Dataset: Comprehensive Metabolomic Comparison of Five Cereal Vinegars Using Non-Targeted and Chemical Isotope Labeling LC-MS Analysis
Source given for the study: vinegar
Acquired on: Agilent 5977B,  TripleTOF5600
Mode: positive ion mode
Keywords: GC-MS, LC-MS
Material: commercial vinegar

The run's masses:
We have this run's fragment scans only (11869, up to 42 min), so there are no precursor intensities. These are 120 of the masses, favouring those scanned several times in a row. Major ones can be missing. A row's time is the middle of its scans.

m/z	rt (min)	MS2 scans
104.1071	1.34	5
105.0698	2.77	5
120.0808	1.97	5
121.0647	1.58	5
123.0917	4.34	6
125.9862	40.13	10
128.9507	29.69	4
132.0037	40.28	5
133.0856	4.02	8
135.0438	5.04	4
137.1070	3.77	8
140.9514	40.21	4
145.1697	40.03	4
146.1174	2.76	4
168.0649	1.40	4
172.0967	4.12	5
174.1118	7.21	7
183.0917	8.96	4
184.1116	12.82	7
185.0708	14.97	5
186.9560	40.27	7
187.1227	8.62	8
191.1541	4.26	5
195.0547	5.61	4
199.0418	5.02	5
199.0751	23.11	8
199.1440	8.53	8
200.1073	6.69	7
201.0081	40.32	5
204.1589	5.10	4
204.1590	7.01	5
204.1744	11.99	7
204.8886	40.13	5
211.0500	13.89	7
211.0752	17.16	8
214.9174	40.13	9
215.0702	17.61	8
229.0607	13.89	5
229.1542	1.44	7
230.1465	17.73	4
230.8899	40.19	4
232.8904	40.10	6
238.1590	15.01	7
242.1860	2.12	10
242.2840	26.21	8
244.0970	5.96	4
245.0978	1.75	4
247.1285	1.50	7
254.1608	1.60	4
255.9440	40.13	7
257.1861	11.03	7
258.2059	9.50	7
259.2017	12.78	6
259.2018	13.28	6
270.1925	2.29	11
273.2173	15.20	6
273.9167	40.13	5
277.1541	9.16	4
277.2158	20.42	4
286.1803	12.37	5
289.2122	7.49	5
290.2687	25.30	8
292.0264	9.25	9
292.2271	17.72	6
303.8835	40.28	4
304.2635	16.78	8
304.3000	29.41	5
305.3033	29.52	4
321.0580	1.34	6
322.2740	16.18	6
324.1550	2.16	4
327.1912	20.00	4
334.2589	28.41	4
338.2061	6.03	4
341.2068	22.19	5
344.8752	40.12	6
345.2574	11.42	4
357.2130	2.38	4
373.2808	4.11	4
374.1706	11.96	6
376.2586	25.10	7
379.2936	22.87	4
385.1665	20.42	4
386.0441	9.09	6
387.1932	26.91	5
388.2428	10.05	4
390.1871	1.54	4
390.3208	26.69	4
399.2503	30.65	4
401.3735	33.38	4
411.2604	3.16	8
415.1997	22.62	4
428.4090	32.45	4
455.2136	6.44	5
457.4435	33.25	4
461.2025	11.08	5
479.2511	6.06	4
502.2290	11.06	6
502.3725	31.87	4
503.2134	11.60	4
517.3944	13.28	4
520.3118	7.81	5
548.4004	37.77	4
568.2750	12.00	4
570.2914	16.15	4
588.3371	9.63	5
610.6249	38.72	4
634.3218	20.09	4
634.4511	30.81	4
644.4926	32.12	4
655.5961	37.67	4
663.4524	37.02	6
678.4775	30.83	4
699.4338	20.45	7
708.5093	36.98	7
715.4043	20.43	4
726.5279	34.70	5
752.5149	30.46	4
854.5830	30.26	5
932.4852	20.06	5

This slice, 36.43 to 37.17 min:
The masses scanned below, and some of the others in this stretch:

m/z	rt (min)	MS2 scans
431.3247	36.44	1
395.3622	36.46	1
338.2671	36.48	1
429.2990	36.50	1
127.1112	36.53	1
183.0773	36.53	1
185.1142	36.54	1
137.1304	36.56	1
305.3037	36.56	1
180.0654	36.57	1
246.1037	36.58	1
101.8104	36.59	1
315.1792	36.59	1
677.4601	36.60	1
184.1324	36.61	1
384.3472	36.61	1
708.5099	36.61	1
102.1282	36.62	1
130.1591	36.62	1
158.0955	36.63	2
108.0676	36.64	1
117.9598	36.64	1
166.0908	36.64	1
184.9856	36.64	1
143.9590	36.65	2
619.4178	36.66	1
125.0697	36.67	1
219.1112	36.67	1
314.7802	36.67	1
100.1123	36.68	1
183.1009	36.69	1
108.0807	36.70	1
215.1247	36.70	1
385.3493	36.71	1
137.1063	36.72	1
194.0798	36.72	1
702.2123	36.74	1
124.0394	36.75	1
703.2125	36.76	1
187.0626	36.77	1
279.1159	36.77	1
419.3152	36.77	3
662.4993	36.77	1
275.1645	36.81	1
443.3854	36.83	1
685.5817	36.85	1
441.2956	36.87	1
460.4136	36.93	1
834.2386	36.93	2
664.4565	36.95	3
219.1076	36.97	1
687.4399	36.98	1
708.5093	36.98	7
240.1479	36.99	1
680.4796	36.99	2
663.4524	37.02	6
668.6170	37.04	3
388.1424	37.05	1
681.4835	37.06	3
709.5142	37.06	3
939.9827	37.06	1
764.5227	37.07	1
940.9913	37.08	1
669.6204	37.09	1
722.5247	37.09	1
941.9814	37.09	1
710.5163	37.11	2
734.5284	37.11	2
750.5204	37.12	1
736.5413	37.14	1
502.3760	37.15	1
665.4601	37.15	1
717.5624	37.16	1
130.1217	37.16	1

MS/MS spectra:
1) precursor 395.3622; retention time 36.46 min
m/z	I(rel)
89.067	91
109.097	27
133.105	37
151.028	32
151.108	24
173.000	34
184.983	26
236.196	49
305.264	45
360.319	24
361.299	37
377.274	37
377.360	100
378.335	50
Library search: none. No confident formula. Neutral losses: NH3 to 378.335.

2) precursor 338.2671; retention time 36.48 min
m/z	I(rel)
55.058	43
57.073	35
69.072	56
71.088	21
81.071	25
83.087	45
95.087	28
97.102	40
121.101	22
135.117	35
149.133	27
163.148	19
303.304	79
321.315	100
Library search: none. No confident formula. Fragments with one fitting formula: 163.148 C12H19+, 149.133 C11H17+, 135.117 C10H15+, 121.101 C9H13+, 97.102 C7H13+.

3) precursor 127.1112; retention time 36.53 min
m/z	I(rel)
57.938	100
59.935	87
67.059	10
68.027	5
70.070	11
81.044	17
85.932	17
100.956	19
Tentative composition C8H15O+. Some main peaks are unassigned, so the spectrum may be mixed.

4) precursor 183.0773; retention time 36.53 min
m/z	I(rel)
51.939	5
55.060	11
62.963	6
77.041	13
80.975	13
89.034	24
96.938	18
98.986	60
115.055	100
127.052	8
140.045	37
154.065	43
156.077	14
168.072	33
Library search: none. No confident formula. Fragments with one fitting formula: 115.055 C9H7+.

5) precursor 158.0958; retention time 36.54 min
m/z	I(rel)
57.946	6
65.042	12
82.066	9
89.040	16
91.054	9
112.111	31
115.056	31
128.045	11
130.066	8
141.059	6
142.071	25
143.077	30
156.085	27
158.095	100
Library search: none. No confident formula. Neutral losses: C2H4 to 130.066. Fragments with one fitting formula: 130.066 C9H8N+, 89.040 C7H5+, 82.066 C5H8N+. Commonly read as 130.066 (indole methylene), though other structures fit.

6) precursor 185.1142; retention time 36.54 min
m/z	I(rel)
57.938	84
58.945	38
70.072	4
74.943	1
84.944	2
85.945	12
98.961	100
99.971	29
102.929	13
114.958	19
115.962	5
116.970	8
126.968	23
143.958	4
Likely inorganic or metal-containing ion. Confidence 0.80.

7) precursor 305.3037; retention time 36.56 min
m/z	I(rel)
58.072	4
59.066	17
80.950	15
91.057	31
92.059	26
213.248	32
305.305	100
Tentative composition C21H38N+. The selected precursor is its M+1 isotope peak.

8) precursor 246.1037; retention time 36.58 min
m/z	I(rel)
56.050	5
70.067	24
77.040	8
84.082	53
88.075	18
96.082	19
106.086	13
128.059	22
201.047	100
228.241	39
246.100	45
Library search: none. No confident formula. Neutral losses: C2H7N to 201.047. Fragments with one fitting formula: 106.086 C4H12NO2+, 96.082 C6H10N+, 88.075 C4H10NO+, 77.040 C6H5+.

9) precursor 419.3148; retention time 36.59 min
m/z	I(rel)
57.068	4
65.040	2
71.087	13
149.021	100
Ion C26H43O4+, likely [M+H]+ of C26H42O4; structure open. Some main peaks are unassigned, so the spectrum may be mixed.

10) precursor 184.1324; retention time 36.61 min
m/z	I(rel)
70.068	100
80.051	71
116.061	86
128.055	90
Tentative composition C10H18NO2+.

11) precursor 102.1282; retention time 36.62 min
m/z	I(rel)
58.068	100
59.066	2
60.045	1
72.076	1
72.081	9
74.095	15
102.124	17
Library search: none. No confident formula. Fragments with one fitting formula: 74.095 C4H12N+, 72.081 C4H10N+.

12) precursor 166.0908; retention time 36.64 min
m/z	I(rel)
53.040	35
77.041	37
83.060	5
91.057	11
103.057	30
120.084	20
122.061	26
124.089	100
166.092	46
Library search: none. No confident formula.

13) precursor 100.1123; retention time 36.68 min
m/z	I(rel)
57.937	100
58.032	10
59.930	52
Tentative composition C6H14N+. Some main peaks are unassigned, so the spectrum may be mixed.

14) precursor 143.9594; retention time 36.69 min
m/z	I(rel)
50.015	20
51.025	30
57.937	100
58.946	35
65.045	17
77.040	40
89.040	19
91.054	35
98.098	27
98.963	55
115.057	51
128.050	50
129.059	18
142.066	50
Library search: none. No confident formula.

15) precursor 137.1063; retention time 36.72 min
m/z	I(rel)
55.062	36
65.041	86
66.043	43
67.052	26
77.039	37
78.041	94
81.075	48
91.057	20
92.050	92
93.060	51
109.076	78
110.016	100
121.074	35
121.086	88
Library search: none. No confident formula. Neutral losses: C2H4 to 109.076, C2H7N to 92.050. Fragments with one fitting formula: 121.086 C5H13O3+, 109.076 C6H9N2+, 92.050 C6H6N+, 77.039 C6H5+.

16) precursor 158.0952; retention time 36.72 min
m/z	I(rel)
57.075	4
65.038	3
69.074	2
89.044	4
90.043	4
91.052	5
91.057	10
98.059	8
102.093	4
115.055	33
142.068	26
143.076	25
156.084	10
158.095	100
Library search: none. No confident formula. Fragments with one fitting formula: 65.038 C5H5+.

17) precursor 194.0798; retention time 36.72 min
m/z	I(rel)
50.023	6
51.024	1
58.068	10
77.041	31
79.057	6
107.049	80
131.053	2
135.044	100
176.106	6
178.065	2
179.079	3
Fragments: 135.044 C8H7O2+, 107.049 C7H7O+. Ion formula C10H12NO3+; adduct and structure open. Confidence 1.00.

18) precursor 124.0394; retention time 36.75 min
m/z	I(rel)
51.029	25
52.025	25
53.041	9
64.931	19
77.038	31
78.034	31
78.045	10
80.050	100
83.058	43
Fragments: 80.050 C5H6N+, 78.034 C5H4N+. Tentatively nicotinic acid, O=C(O)c1cccnc1 (C6H5NO2, [M+H]+).

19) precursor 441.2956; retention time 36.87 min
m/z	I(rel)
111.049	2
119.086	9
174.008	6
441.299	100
Ion C26H42NaO4+, likely [M+Na]+ of C26H42O4; structure open. Confidence 0.85. Class: Benzene and substituted derivatives. This ion alone may not settle the call.

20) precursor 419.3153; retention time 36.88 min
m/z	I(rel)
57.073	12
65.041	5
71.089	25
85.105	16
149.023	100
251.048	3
Tentative composition C26H43O4+. The call may need more than this one scan. Confidence 0.66.

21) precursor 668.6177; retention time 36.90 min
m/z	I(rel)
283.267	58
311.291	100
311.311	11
Tentative composition C41H82NO5+.

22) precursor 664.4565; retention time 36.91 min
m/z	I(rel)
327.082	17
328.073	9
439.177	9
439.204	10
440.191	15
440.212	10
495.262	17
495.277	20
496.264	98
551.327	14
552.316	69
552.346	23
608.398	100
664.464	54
Ion formula C42H64O4P+; adduct and structure open. The selected precursor is its M+1 isotope peak.

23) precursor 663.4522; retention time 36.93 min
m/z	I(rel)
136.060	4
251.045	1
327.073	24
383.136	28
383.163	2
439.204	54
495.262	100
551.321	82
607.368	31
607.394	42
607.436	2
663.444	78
The precursor loses C4H8 (butene) to 607.394. [M+H]+, C42H63O4P, CC(C)(C)c1ccc(OP(=O)(Oc2ccc(C(C)(C)C)cc2C(C)(C)C)Oc2ccc(C(C)(C)C)cc2C(C)(C)C)c(C(C)(C)C)c1, Tris(2,4-di-tert-butylphenyl)phosphate [level 2]

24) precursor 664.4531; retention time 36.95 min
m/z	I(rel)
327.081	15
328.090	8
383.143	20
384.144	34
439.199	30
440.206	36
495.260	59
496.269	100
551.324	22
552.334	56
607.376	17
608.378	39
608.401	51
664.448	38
Tentative composition C42H64O4P+. The selected precursor is its M+1 isotope peak.

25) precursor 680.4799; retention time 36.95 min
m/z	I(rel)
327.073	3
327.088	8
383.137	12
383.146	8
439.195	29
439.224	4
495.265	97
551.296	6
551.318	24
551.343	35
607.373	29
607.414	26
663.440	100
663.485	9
Appears at about the same time as scan 23, and the two masses fit one molecule, C42H63O4P, as [M+H]+ there and [M+NH4]+ here. The ion is then C42H67NO4P+.

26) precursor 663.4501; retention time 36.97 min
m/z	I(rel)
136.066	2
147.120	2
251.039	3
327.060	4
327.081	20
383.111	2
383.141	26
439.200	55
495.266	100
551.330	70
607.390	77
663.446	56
Peaks explained: 607.390 C38H56O4P+, 551.330 C34H48O4P+, 495.266 C30H40O4P+. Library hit: Tris(2,4-di-tert-butylphenyl)phosphate; C42H63O4P; [M+H]+; CC(C)(C)c1ccc(OP(=O)(Oc2ccc(C(C)(C)C)cc2C(C)(C)C)Oc2ccc(C(C)(C)C)cc2C(C)(C)C)c(C(C)(C)C)c1.

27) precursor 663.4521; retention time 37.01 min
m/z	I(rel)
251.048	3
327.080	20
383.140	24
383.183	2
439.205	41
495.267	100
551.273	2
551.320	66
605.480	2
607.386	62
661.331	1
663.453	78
Peaks explained: 495.267 C30H40O4P+, 439.205 C26H32O4P+, 383.140 C22H24O4P+. Putatively Tris(2,4-di-tert-butylphenyl)phosphate (C42H63O4P, [M+H]+): CC(C)(C)c1ccc(OP(=O)(Oc2ccc(C(C)(C)C)cc2C(C)(C)C)Oc2ccc(C(C)(C)C)cc2C(C)(C)C)c(C(C)(C)C)c1

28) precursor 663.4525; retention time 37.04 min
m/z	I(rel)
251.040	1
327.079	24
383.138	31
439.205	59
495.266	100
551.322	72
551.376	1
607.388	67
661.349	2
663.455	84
Neutral losses: C4H8 (butene) to 607.388. Neutral formula C42H63O4P ([M+H]+); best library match Tris(2,4-di-tert-butylphenyl)phosphate, SMILES c1(C(C)(C)C)cc(C(C)(C)C)ccc1OP(=O)(Oc1ccc(C(C)(C)C)cc1C(C)(C)C)Oc1ccc(C(C)(C)C)cc1C(C)(C)C.

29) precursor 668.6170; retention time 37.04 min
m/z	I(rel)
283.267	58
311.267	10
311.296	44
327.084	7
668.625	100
Ion formula C41H82NO5+; adduct and structure open.

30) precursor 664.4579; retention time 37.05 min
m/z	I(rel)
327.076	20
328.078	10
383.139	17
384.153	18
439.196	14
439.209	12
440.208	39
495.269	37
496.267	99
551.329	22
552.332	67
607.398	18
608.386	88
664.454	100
Tentative composition C42H64O4P+. The selected precursor is its M+1 isotope peak.

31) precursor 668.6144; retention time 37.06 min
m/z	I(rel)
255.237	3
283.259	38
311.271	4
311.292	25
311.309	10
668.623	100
Tentative composition C41H82NO5+. This scan alone may not settle the call.

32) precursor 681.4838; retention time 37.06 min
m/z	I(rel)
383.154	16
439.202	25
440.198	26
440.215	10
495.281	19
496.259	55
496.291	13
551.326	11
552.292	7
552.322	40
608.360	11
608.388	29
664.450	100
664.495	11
Tentative composition C42H67NO4P+. Confidence 0.88. Class: Organic phosphoric acids and derivatives. The selected precursor is its M+1 isotope peak.

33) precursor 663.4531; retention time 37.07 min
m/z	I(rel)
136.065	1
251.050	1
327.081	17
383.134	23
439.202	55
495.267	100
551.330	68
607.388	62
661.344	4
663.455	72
Fragment formulas: 607.388 C38H56O4P+, 551.330 C34H48O4P+, 495.267 C30H40O4P+, 439.202 C26H32O4P+. C42H63O4P, seen as [M+H]+. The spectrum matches Tris(2,4-di-tert-butylphenyl)phosphate, CC(C)(C)c1ccc(OP(=O)(Oc2ccc(C(C)(C)C)cc2C(C)(C)C)Oc2ccc(C(C)(C)C)cc2C(C)(C)C)c(C(C)(C)C)c1 (MSI level 2).

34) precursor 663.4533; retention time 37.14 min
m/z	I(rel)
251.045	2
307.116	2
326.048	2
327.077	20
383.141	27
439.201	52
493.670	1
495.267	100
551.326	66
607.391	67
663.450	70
Neutral losses: C4H8 (butene) to 607.391. C42H63O4P, seen as [M+H]+. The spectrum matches Tris(2,4-di-tert-butylphenyl)phosphate, CC(C)(C)c1ccc(OP(=O)(Oc2ccc(C(C)(C)C)cc2C(C)(C)C)Oc2ccc(C(C)(C)C)cc2C(C)(C)C)c(C(C)(C)C)c1 (MSI level 2). Compound class: Organic acids and derivatives / Organic phosphoric acids and derivatives.

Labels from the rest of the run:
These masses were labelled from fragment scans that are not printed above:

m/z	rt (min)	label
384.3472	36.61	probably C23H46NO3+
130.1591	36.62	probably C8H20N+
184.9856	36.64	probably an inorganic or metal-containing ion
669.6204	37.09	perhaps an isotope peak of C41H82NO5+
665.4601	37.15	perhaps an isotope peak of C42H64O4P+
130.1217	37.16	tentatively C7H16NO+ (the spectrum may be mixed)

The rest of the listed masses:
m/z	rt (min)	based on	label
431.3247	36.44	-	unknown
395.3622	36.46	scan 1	unknown
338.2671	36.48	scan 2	unknown
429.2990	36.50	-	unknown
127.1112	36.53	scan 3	tentatively C8H15O+ (the spectrum may be mixed)
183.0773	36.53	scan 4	unknown
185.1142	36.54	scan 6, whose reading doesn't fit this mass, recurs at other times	unknown (perhaps background, or a peak's tail)
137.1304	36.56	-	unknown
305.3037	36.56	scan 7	perhaps an isotope peak of C21H38N+
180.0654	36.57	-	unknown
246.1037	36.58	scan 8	unknown
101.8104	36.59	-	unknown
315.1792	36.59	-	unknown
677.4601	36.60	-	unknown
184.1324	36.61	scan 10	tentatively C10H18NO2+
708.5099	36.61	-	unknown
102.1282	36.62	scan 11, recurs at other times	unknown (perhaps background, or a peak's tail)
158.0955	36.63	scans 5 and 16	unknown
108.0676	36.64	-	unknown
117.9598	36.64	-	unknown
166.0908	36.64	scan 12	unknown
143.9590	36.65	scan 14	unknown
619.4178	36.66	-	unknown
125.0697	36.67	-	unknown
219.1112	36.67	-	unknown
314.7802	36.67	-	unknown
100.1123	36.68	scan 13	tentatively C6H14N+ (the spectrum may be mixed)
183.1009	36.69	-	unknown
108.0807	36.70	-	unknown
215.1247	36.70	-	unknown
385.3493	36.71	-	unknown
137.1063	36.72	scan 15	unknown
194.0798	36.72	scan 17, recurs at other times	C10H12NO3+ (perhaps background, or a peak's tail)
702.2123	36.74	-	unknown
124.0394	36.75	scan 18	tentatively nicotinic acid, C6H5NO2 [M+H]+
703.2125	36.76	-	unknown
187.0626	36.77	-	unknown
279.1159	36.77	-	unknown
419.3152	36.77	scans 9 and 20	probably C26H42O4 [M+H]+ (the spectrum may be mixed)
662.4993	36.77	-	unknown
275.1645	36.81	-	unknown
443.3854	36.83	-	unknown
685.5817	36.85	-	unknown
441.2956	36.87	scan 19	probably C26H42O4 [M+Na]+
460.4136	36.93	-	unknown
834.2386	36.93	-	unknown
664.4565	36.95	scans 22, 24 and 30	perhaps an isotope peak of C42H64O4P+
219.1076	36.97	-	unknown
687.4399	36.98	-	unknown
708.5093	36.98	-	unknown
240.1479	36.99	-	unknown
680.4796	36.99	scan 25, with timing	probably [M+NH4]+ of the molecule that gives 663.4524 (putatively Tris(2,4-di-tert-butylphenyl)phosphate), usually a lab contaminant
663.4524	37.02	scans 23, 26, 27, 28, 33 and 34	putatively Tris(2,4-di-tert-butylphenyl)phosphate, C42H63O4P [M+H]+, usually a lab contaminant
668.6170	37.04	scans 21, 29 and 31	tentatively C41H82NO5+
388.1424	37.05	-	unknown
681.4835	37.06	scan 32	perhaps an isotope peak of C42H67NO4P+
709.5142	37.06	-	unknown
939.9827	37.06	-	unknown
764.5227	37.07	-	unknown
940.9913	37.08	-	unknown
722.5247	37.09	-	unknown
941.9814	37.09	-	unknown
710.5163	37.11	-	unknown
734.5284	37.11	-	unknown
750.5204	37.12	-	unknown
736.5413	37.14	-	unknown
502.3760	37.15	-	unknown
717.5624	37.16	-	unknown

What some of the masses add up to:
- At 37.02 min, 2 masses probably come from one molecule, putatively Tris(2,4-di-tert-butylphenyl)phosphate (C42H63O4P), usually a lab contaminant: 663.4524 [M+H]+ and 680.4796 [M+NH4]+.